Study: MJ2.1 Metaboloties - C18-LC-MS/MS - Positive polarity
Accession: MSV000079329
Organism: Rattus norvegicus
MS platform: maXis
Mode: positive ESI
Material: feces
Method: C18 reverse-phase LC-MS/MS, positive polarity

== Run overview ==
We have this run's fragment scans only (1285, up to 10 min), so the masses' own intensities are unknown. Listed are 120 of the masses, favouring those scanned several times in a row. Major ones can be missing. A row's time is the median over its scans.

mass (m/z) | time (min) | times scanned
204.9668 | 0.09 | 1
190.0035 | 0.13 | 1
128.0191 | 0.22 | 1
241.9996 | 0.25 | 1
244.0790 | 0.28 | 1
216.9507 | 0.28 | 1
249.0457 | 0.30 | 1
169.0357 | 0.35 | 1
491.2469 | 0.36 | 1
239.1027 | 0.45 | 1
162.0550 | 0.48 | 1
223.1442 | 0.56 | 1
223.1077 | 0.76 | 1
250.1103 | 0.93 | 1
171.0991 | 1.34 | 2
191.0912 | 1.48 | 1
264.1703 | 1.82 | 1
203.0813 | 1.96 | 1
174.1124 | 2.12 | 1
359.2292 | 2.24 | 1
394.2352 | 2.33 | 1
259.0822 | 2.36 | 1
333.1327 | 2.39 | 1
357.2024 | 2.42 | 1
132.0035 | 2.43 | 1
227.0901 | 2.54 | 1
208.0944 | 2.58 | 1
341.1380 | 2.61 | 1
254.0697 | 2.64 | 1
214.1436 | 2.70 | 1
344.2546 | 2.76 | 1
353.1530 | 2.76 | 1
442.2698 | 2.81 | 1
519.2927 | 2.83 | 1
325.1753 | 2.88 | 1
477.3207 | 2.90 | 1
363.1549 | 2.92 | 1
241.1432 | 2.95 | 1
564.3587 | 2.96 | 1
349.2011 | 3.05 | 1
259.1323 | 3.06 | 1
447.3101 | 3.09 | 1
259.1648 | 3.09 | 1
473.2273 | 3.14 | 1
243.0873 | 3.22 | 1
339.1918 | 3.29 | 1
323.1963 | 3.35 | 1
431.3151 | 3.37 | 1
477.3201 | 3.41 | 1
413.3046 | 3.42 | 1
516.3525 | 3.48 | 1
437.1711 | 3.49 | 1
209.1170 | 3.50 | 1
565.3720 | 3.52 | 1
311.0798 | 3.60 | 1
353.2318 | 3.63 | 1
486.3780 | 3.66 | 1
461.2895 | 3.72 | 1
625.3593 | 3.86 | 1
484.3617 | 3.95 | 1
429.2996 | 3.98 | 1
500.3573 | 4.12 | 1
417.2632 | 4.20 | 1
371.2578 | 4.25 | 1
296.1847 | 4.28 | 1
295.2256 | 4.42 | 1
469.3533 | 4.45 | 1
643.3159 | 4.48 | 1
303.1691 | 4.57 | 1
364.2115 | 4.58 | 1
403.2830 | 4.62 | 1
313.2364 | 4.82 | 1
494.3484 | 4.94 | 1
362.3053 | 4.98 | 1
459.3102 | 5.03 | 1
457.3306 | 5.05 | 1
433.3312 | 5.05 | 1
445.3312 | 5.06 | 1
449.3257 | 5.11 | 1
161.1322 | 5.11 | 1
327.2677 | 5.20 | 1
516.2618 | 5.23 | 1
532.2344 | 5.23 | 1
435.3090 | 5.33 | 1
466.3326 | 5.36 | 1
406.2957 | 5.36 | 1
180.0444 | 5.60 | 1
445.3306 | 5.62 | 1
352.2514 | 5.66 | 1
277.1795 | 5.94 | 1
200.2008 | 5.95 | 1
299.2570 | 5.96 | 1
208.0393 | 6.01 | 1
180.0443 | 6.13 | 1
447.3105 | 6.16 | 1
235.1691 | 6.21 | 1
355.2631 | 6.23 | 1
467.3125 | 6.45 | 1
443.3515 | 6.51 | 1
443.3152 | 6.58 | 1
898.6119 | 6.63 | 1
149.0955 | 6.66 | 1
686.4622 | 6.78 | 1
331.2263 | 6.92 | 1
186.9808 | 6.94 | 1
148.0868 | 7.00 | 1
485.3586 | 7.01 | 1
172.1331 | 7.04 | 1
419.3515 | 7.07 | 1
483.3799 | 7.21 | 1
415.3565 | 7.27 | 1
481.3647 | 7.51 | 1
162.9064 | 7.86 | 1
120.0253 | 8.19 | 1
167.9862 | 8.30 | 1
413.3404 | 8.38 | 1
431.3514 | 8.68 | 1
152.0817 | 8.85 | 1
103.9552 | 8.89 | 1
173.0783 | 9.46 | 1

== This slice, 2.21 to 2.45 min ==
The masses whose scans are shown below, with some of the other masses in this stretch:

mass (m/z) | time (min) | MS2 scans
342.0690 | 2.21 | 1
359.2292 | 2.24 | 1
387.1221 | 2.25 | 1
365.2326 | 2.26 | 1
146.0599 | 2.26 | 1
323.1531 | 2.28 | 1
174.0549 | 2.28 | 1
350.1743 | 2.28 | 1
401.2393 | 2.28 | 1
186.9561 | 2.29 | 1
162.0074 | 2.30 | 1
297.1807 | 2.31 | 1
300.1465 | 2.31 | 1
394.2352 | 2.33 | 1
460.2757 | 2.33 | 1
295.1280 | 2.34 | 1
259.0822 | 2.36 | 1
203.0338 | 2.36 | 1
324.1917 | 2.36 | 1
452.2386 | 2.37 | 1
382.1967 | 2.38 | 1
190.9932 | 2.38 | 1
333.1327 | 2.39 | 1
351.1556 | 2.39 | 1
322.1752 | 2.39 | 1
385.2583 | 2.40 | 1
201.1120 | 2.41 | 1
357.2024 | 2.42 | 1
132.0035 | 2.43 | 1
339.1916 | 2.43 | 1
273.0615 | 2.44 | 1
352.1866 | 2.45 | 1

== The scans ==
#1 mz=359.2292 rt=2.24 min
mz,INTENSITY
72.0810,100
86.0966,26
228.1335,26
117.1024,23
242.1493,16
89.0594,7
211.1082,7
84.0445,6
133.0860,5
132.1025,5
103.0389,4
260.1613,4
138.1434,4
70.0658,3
[M+H]+ of C16H30N4O5; a weak lead is Val-Gln-Ile, CCC(C)C(NC(=O)C(CCC(N)=O)NC(=O)C(N)C(C)C)C(=O)O or something close to it. Estimated probability 0.50.
Candidates for C16H30N4O5 [M+H]+, with the chance of each: Val-Gln-Ile, CCC(C)C(NC(=O)C(CCC(N)=O)NC(=O)C(N)C(C)C)C(=O)O 0.15; Val-Gln-Leu, CC(C)CC(NC(=O)C(CCC(N)=O)NC(=O)C(N)C(C)C)C(=O)O 0.13; not listed 0.72
Annotated peaks: 242.1493 C11H20N3O3+ (C5H11NO2 lost); 228.1335 C10H18N3O3+ (C6H13NO2 lost); 211.1082 C10H15N2O3+ (C6H16N2O2 lost); 133.0860 C6H13O3+; 132.1025 C6H14NO2+; 117.1024 C5H13N2O+; 89.0594 C4H9O2+; 86.0966 C5H12N+; 84.0445 C4H6NO+; 72.0810 C4H10N+

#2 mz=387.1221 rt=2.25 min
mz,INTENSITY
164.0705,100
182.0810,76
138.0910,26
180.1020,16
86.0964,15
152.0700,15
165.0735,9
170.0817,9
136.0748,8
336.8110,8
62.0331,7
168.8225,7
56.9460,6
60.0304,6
Small ions: 170.0817 C8H12NO3+, 86.0964 C5H12N+. Commonly read as 86.0964 (leucine or isoleucine immonium), though other structures fit. Formula candidates: C16H23N2O7S+ 0.27.

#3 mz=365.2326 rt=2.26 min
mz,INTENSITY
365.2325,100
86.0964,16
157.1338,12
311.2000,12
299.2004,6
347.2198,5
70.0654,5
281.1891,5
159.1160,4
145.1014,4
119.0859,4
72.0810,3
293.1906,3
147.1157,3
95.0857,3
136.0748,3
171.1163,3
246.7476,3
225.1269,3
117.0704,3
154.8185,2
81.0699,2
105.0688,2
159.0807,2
Formula candidates: C22H29N4O+ 0.71. The first would be C22H28N4O as [M+H]+. If C22H29N4O+: peaks explained: 281.1891 C20H25O+, 225.1269 C16H17O+, 171.1163 C13H15+, 159.1160 C12H15+, 159.0807 C11H11O+, 157.1338 C8H17N2O+, 145.1014 C11H13+, 136.0748 C8H10NO+, 119.0859 C9H11+, 117.0704 C9H9+, 95.0857 C7H11+, 86.0964 C5H12N+, 81.0699 C6H9+, 72.0810 C4H10N+, 70.0654 C4H8N+.

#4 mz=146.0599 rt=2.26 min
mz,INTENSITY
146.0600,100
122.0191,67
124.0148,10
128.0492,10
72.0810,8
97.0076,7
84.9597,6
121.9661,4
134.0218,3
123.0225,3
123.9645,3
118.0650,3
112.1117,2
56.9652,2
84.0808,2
The ion is C9H8NO+.

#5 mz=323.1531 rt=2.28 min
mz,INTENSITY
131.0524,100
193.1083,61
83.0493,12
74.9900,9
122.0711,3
Formula candidates: C15H23N4O2S+ 0.60. The first would be C15H22N4O2S as [M+H]+. If C15H23N4O2S+: assigned ions: 193.1083 C9H13N4O+, 131.0524 C6H11OS+, 83.0493 C5H7O+, 74.9900 C2H3OS+.

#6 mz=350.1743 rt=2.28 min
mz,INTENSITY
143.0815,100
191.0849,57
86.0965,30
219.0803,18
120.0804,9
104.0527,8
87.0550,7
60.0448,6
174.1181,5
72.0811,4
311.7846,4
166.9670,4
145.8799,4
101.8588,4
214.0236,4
Ion C14H28N3O5S+, likely [M+H]+ of C14H27N3O5S; structure open. Estimated probability 0.98. Class: Carboxylic acids and derivatives.
Candidates for C14H27N3O5S [M+H]+, with the chance of each: Ser-Met-Leu, CSCCC(NC(=O)C(N)CO)C(=O)NC(CC(C)C)C(=O)O 0.20; Ser-Met-Ile, CCC(C)C(NC(=O)C(CCSC)NC(=O)C(N)CO)C(=O)O 0.10; not listed 0.70
Annotated peaks: 219.0803 C8H15N2O3S+ (C6H13NO2 lost); 191.0849 C7H15N2O2S+ (C7H13NO3 lost); 143.0815 C6H11N2O2+; 120.0804 C8H10N+; 104.0527 C4H10NS+; 87.0550 C3H7N2O+; 86.0965 C5H12N+; 72.0811 C4H10N+; 60.0448 C2H6NO+

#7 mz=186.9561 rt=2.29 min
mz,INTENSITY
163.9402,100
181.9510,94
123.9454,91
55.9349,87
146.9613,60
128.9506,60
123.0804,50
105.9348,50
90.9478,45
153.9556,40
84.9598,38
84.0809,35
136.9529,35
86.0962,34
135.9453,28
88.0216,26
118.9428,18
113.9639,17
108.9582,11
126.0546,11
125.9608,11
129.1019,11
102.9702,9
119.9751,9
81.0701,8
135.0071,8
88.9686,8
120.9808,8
Likely inorganic or metal-containing ion. Estimated probability 0.80.

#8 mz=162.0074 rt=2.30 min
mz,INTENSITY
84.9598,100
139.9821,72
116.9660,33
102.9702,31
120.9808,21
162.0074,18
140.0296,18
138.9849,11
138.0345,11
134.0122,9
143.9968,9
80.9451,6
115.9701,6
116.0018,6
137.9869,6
Likely inorganic or metal-containing ion. Estimated probability 0.80.

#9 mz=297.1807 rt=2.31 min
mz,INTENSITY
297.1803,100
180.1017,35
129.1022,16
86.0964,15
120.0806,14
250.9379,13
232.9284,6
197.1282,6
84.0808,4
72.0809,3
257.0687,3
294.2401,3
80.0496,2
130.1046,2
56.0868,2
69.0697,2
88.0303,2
Ion C15H25N2O4+, likely [M+H]+ of C15H24N2O4; structure open. Estimated probability 0.85.
Annotated peaks: 297.1803 precursor; 197.1282 C10H17N2O2+ (C5H8O2 lost); 180.1017 C10H14NO2+ (C5H11NO2 lost); 129.1022 C6H13N2O+ (C9H12O3 lost); 120.0806 C8H10N+ (C7H15NO4 lost); 86.0964 C5H12N+; 84.0808 C5H10N+; 80.0496 C5H6N+; 72.0809 C4H10N+; 69.0697 C5H9+

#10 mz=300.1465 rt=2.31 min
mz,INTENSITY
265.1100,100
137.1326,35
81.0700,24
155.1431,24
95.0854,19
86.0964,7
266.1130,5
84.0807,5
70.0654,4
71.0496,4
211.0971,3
Ion formula probably C11H26NO6S+. Estimated probability 0.73.
Annotated peaks: 265.1100 C11H21O5S+ (H2O + NH3 lost); 155.1431 C10H19O+; 137.1326 C10H17+; 95.0854 C7H11+; 81.0700 C6H9+; 71.0496 C4H7O+

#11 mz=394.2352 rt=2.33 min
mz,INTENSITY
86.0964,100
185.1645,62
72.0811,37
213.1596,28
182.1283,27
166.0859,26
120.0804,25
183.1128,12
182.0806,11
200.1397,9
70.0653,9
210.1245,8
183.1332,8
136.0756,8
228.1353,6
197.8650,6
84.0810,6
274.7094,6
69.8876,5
Ion C20H32N3O5+, likely [M+H]+ of C20H31N3O5; structure open. Estimated probability 0.96. Class: Polypeptides.
Candidates for C20H31N3O5 [M+H]+, with the chance of each: Ile-Val-Tyr, CCC(C)C(N)C(=O)NC(C(=O)NC(Cc1ccc(O)cc1)C(=O)O)C(C)C 0.06; Val-Ile-Tyr, CCC(C)C(NC(=O)C(N)C(C)C)C(=O)NC(Cc1ccc(O)cc1)C(=O)O 0.05; not listed 0.89
Annotated peaks: 213.1596 C11H21N2O2+ (C9H11NO3 lost); 210.1245 C10H16N3O2+ (C10H16O3 lost); 200.1397 C9H18N3O2+ (C11H14O3 lost); 185.1645 C10H21N2O+; 183.1128 C9H15N2O2+; 182.1283 C9H16N3O+; 182.0806 C9H12NO3+; 166.0859 C9H12NO2+; 136.0756 C8H10NO+; 120.0804 C8H10N+; 86.0964 C5H12N+; 84.0810 C5H10N+; 72.0811 C4H10N+; 70.0653 C4H8N+

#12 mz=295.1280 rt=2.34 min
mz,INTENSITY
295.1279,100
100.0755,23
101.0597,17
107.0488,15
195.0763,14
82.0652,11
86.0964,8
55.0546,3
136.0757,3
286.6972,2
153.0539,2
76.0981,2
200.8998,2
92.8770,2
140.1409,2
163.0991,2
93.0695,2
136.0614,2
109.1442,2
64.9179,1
Ion formula probably C14H19N2O5+. Estimated probability 0.69.
Annotated peaks: 295.1279 precursor; 195.0763 C9H11N2O3+ (C5H8O2 lost); 153.0539 C8H9O3+ (C6H10N2O2 lost); 136.0757 C8H10NO+ (C6H9NO4 lost); 107.0488 C7H7O+ (C7H12N2O4 lost); 101.0597 C5H9O2+ (C9H10N2O3 lost); 100.0755 C5H10NO+ (C9H9NO4 lost); 93.0695 C7H9+; 86.0964 C5H12N+; 82.0652 C5H8N+; 55.0546 C4H7+

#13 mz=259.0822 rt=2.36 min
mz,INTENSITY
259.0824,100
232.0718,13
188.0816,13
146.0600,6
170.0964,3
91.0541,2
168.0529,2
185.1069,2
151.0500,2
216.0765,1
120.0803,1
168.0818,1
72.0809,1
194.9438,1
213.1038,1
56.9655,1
Ion C12H11N4O3+, likely [M+H]+ of C12H10N4O3; structure open. Estimated probability 0.91. Class: Pteridines and derivatives. A better scan would help confirm this.
Candidates for C12H10N4O3 [M+H]+, with the chance of each: 8-methoxy-7-methyl-1H-benzo[g]pteridine-2,4-dione, COc1cc2nc3[nH]c(=O)[nH]c(=O)c3nc2cc1C 0.09; 11-hydroxylumichrome, Cc1cc2nc3[nH]c(=O)[nH]c(=O)c3nc2cc1CO 0.06; not listed 0.85
Annotated peaks: 259.0824 precursor; 232.0718 C11H10N3O3+ (HCN lost); 216.0765 C11H10N3O2+ (HNCO lost); 188.0816 C10H10N3O+ (C2HNO2 lost); 168.0529 C7H8N2O3+•; 151.0500 C7H7N2O2+ (C5H4N2O lost); 146.0600 C9H8NO+ (C3H3N3O2 lost); 91.0541 C7H7+ (C5H4N4O3 lost)

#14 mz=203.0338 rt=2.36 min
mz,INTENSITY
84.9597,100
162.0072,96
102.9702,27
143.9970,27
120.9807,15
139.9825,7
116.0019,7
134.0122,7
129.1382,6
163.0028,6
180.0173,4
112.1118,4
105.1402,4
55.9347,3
Probably not a sample metabolite as such: calcium adduct ion, CaC5H11N2O4+. Estimated probability 0.66.

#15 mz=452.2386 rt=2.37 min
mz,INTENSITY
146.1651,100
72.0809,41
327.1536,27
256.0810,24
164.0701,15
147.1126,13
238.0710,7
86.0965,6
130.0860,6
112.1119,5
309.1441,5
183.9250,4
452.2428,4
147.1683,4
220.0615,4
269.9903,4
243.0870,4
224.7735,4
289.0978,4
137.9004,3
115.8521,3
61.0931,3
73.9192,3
Small ions: 147.1126 C6H15N2O2+, 146.1651 C7H20N3+, 86.0965 C5H12N+, 72.0809 C4H10N+. Formula candidates: C22H34N3O7+ 0.43.

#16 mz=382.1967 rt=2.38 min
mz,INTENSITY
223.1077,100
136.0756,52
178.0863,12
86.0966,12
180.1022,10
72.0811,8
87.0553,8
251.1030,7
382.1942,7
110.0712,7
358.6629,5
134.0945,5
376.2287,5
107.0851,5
[M+H]+ of C18H27N3O6; a weak lead is Ser-Tyr-Ile, CCC(C)C(NC(=O)C(Cc1ccc(O)cc1)NC(=O)C(N)CO)C(=O)O or something close to it. Estimated probability 0.51.
Candidates for C18H27N3O6 [M+H]+, with the chance of each: Ser-Tyr-Leu, CC(C)CC(NC(=O)C(Cc1ccc(O)cc1)NC(=O)C(N)CO)C(=O)O 0.07; Ser-Tyr-Ile, CCC(C)C(NC(=O)C(Cc1ccc(O)cc1)NC(=O)C(N)CO)C(=O)O 0.07; Tyr-Ser-Leu, CC(C)CC(NC(=O)C(CO)NC(=O)C(N)Cc1ccc(O)cc1)C(=O)O 0.03; not listed 0.83
Annotated peaks: 382.1942 precursor; 251.1030 C12H15N2O4+ (C6H13NO2 lost); 223.1077 C11H15N2O3+ (C7H13NO3 lost); 180.1022 C10H14NO2+; 178.0863 C10H12NO2+; 136.0756 C8H10NO+; 110.0712 C5H8N3+; 107.0851 C8H11+; 87.0553 C3H7N2O+; 86.0966 C5H12N+; 72.0811 C4H10N+

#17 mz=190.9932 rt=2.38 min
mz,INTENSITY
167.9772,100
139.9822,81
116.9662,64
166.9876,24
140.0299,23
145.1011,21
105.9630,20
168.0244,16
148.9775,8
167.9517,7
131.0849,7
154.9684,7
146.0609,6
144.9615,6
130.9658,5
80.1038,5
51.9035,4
Likely inorganic or metal-containing ion. Estimated probability 0.80.

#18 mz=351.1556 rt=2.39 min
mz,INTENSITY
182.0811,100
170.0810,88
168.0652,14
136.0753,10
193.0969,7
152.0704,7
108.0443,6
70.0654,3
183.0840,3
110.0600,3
Small ions: 108.0443 C6H6NO+. Formula candidates: C17H23N2O6+ 0.14.

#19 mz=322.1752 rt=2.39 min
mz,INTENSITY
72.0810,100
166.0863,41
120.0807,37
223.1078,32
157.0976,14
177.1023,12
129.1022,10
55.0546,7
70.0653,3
Likely Val-Gly-Phe, CC(C)C(N)C(=O)NCC(=O)NC(Cc1ccccc1)C(=O)O or a close isomer (C16H23N3O4, [M+H]+). Estimated probability 0.72. Class: Polypeptides.
Annotated peaks: 223.1078 C11H15N2O3+ (C5H9NO lost); 177.1023 C10H13N2O+ (C6H11NO3 lost); 166.0863 C9H12NO2+ (C7H12N2O2 lost); 157.0976 C7H13N2O2+ (C9H11NO2 lost); 129.1022 C6H13N2O+ (C10H11NO3 lost); 120.0807 C8H10N+; 72.0810 C4H10N+; 55.0546 C4H7+

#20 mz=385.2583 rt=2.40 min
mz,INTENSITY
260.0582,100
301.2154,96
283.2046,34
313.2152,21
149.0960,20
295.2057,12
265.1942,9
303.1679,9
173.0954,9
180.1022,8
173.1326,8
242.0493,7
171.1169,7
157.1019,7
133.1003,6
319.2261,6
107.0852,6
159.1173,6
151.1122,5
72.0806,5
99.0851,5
Ion formula probably C21H37O6+. This spectrum alone may not be enough to confirm it. Estimated probability 0.58.
Annotated peaks: 319.2261 C20H31O3+; 313.2152 C21H29O2+; 301.2154 C20H29O2+; 295.2057 C21H27O+; 283.2046 C20H27O+; 265.1942 C20H25+; 173.1326 C13H17+; 173.0954 C12H13O+; 171.1169 C13H15+; 159.1173 C12H15+; 157.1019 C12H13+; 151.1122 C10H15O+; 149.0960 C10H13O+; 133.1003 C10H13+; 107.0852 C8H11+

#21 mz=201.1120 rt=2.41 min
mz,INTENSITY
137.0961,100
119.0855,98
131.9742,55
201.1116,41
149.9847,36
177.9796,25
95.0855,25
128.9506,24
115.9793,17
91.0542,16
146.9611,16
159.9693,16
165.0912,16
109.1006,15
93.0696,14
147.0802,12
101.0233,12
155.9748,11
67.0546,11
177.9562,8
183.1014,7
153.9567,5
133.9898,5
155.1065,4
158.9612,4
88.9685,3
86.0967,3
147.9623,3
Ion C10H17O4+, likely [M+H]+ of C10H16O4; structure open. Estimated probability 0.81.
Candidates, with the chance of each: 2-(cyclohexylmethyl)propanedioic acid, O=C(O)C(CC1CCCCC1)C(=O)O as [M+H]+ 0.07; Hydroxysebacic acid, O=C(O)CCCCCCC(O)CC(=O)O as [M+H-H2O]+ 0.06; not listed 0.87
Annotated peaks: 201.1116 precursor; 183.1014 C10H15O3+ (H2O lost); 165.0912 C10H13O2+ (2 H2O lost); 155.1065 C9H15O2+ (CH2O2 lost); 147.0802 C10H11O+ (3 H2O lost); 137.0961 C9H13O+ (CH2O2 + H2O lost); 119.0855 C9H11+; 109.1006 C8H13+ (C2H4O4 lost); 101.0233 C4H5O3+ (C6H12O lost); 95.0855 C7H11+ (C3H6O4 lost); 93.0696 C7H9+ (C3H8O4 lost); 91.0542 C7H7+; 67.0546 C5H7+ (C5H10O4 lost)

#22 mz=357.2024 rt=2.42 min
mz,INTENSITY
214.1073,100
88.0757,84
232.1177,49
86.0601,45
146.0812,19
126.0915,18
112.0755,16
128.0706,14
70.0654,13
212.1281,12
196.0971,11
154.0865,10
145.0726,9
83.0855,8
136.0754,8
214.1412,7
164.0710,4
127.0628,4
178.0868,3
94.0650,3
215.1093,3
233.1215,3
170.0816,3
Ion formula probably C17H29N2O6+. This ion alone may not settle the call. Estimated probability 0.55.
Annotated peaks: 232.1177 C10H18NO5+ (C7H11NO lost); 214.1073 C10H16NO4+ (C7H13NO2 lost); 212.1281 C11H18NO3+ (C6H11NO3 lost); 196.0971 C10H14NO3+ (C7H15NO3 lost); 164.0710 C9H10NO2+ (C8H19NO4 lost); 154.0865 C8H12NO2+; 146.0812 C6H12NO3+; 136.0754 C8H10NO+; 128.0706 C6H10NO2+; 126.0915 C7H12NO+; 112.0755 C6H10NO+; 88.0757 C4H10NO+; 86.0601 C4H8NO+; 83.0855 C6H11+; 70.0654 C4H8N+

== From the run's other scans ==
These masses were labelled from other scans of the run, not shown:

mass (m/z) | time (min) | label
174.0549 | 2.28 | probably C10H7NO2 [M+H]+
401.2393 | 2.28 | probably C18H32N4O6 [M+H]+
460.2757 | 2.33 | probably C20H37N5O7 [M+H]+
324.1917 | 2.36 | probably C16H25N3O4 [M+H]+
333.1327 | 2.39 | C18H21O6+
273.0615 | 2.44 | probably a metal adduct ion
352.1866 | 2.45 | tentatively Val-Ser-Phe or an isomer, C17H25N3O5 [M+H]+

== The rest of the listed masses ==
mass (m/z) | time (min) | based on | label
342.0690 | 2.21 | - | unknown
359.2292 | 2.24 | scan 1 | tentatively Val-Gln-Ile or an isomer, C16H30N4O5 [M+H]+
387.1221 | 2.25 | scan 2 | unknown
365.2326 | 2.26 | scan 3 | unknown
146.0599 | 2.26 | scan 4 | probably C9H8NO+
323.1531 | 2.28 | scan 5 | unknown
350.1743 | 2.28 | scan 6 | probably C14H27N3O5S [M+H]+
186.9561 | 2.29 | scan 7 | probably an inorganic or metal-containing ion
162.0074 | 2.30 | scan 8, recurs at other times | probably an inorganic or metal-containing ion (perhaps background, or a peak's tail)
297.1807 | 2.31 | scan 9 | probably C15H24N2O4 [M+H]+
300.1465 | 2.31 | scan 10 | tentatively C11H26NO6S+
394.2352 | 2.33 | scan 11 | probably C20H31N3O5 [M+H]+
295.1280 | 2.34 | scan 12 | tentatively C14H19N2O5+
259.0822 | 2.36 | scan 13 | probably C12H10N4O3 [M+H]+
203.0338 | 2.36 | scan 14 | probably a calcium adduct ion
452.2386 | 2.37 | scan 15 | unknown
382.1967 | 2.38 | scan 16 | tentatively Ser-Tyr-Ile or an isomer, C18H27N3O6 [M+H]+
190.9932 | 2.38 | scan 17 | probably an inorganic or metal-containing ion
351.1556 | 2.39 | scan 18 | unknown
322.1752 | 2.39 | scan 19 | likely Val-Gly-Phe or an isomer, C16H23N3O4 [M+H]+
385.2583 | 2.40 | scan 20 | tentatively C21H37O6+
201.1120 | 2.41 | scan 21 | probably C10H16O4 [M+H]+
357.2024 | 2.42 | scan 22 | tentatively C17H29N2O6+
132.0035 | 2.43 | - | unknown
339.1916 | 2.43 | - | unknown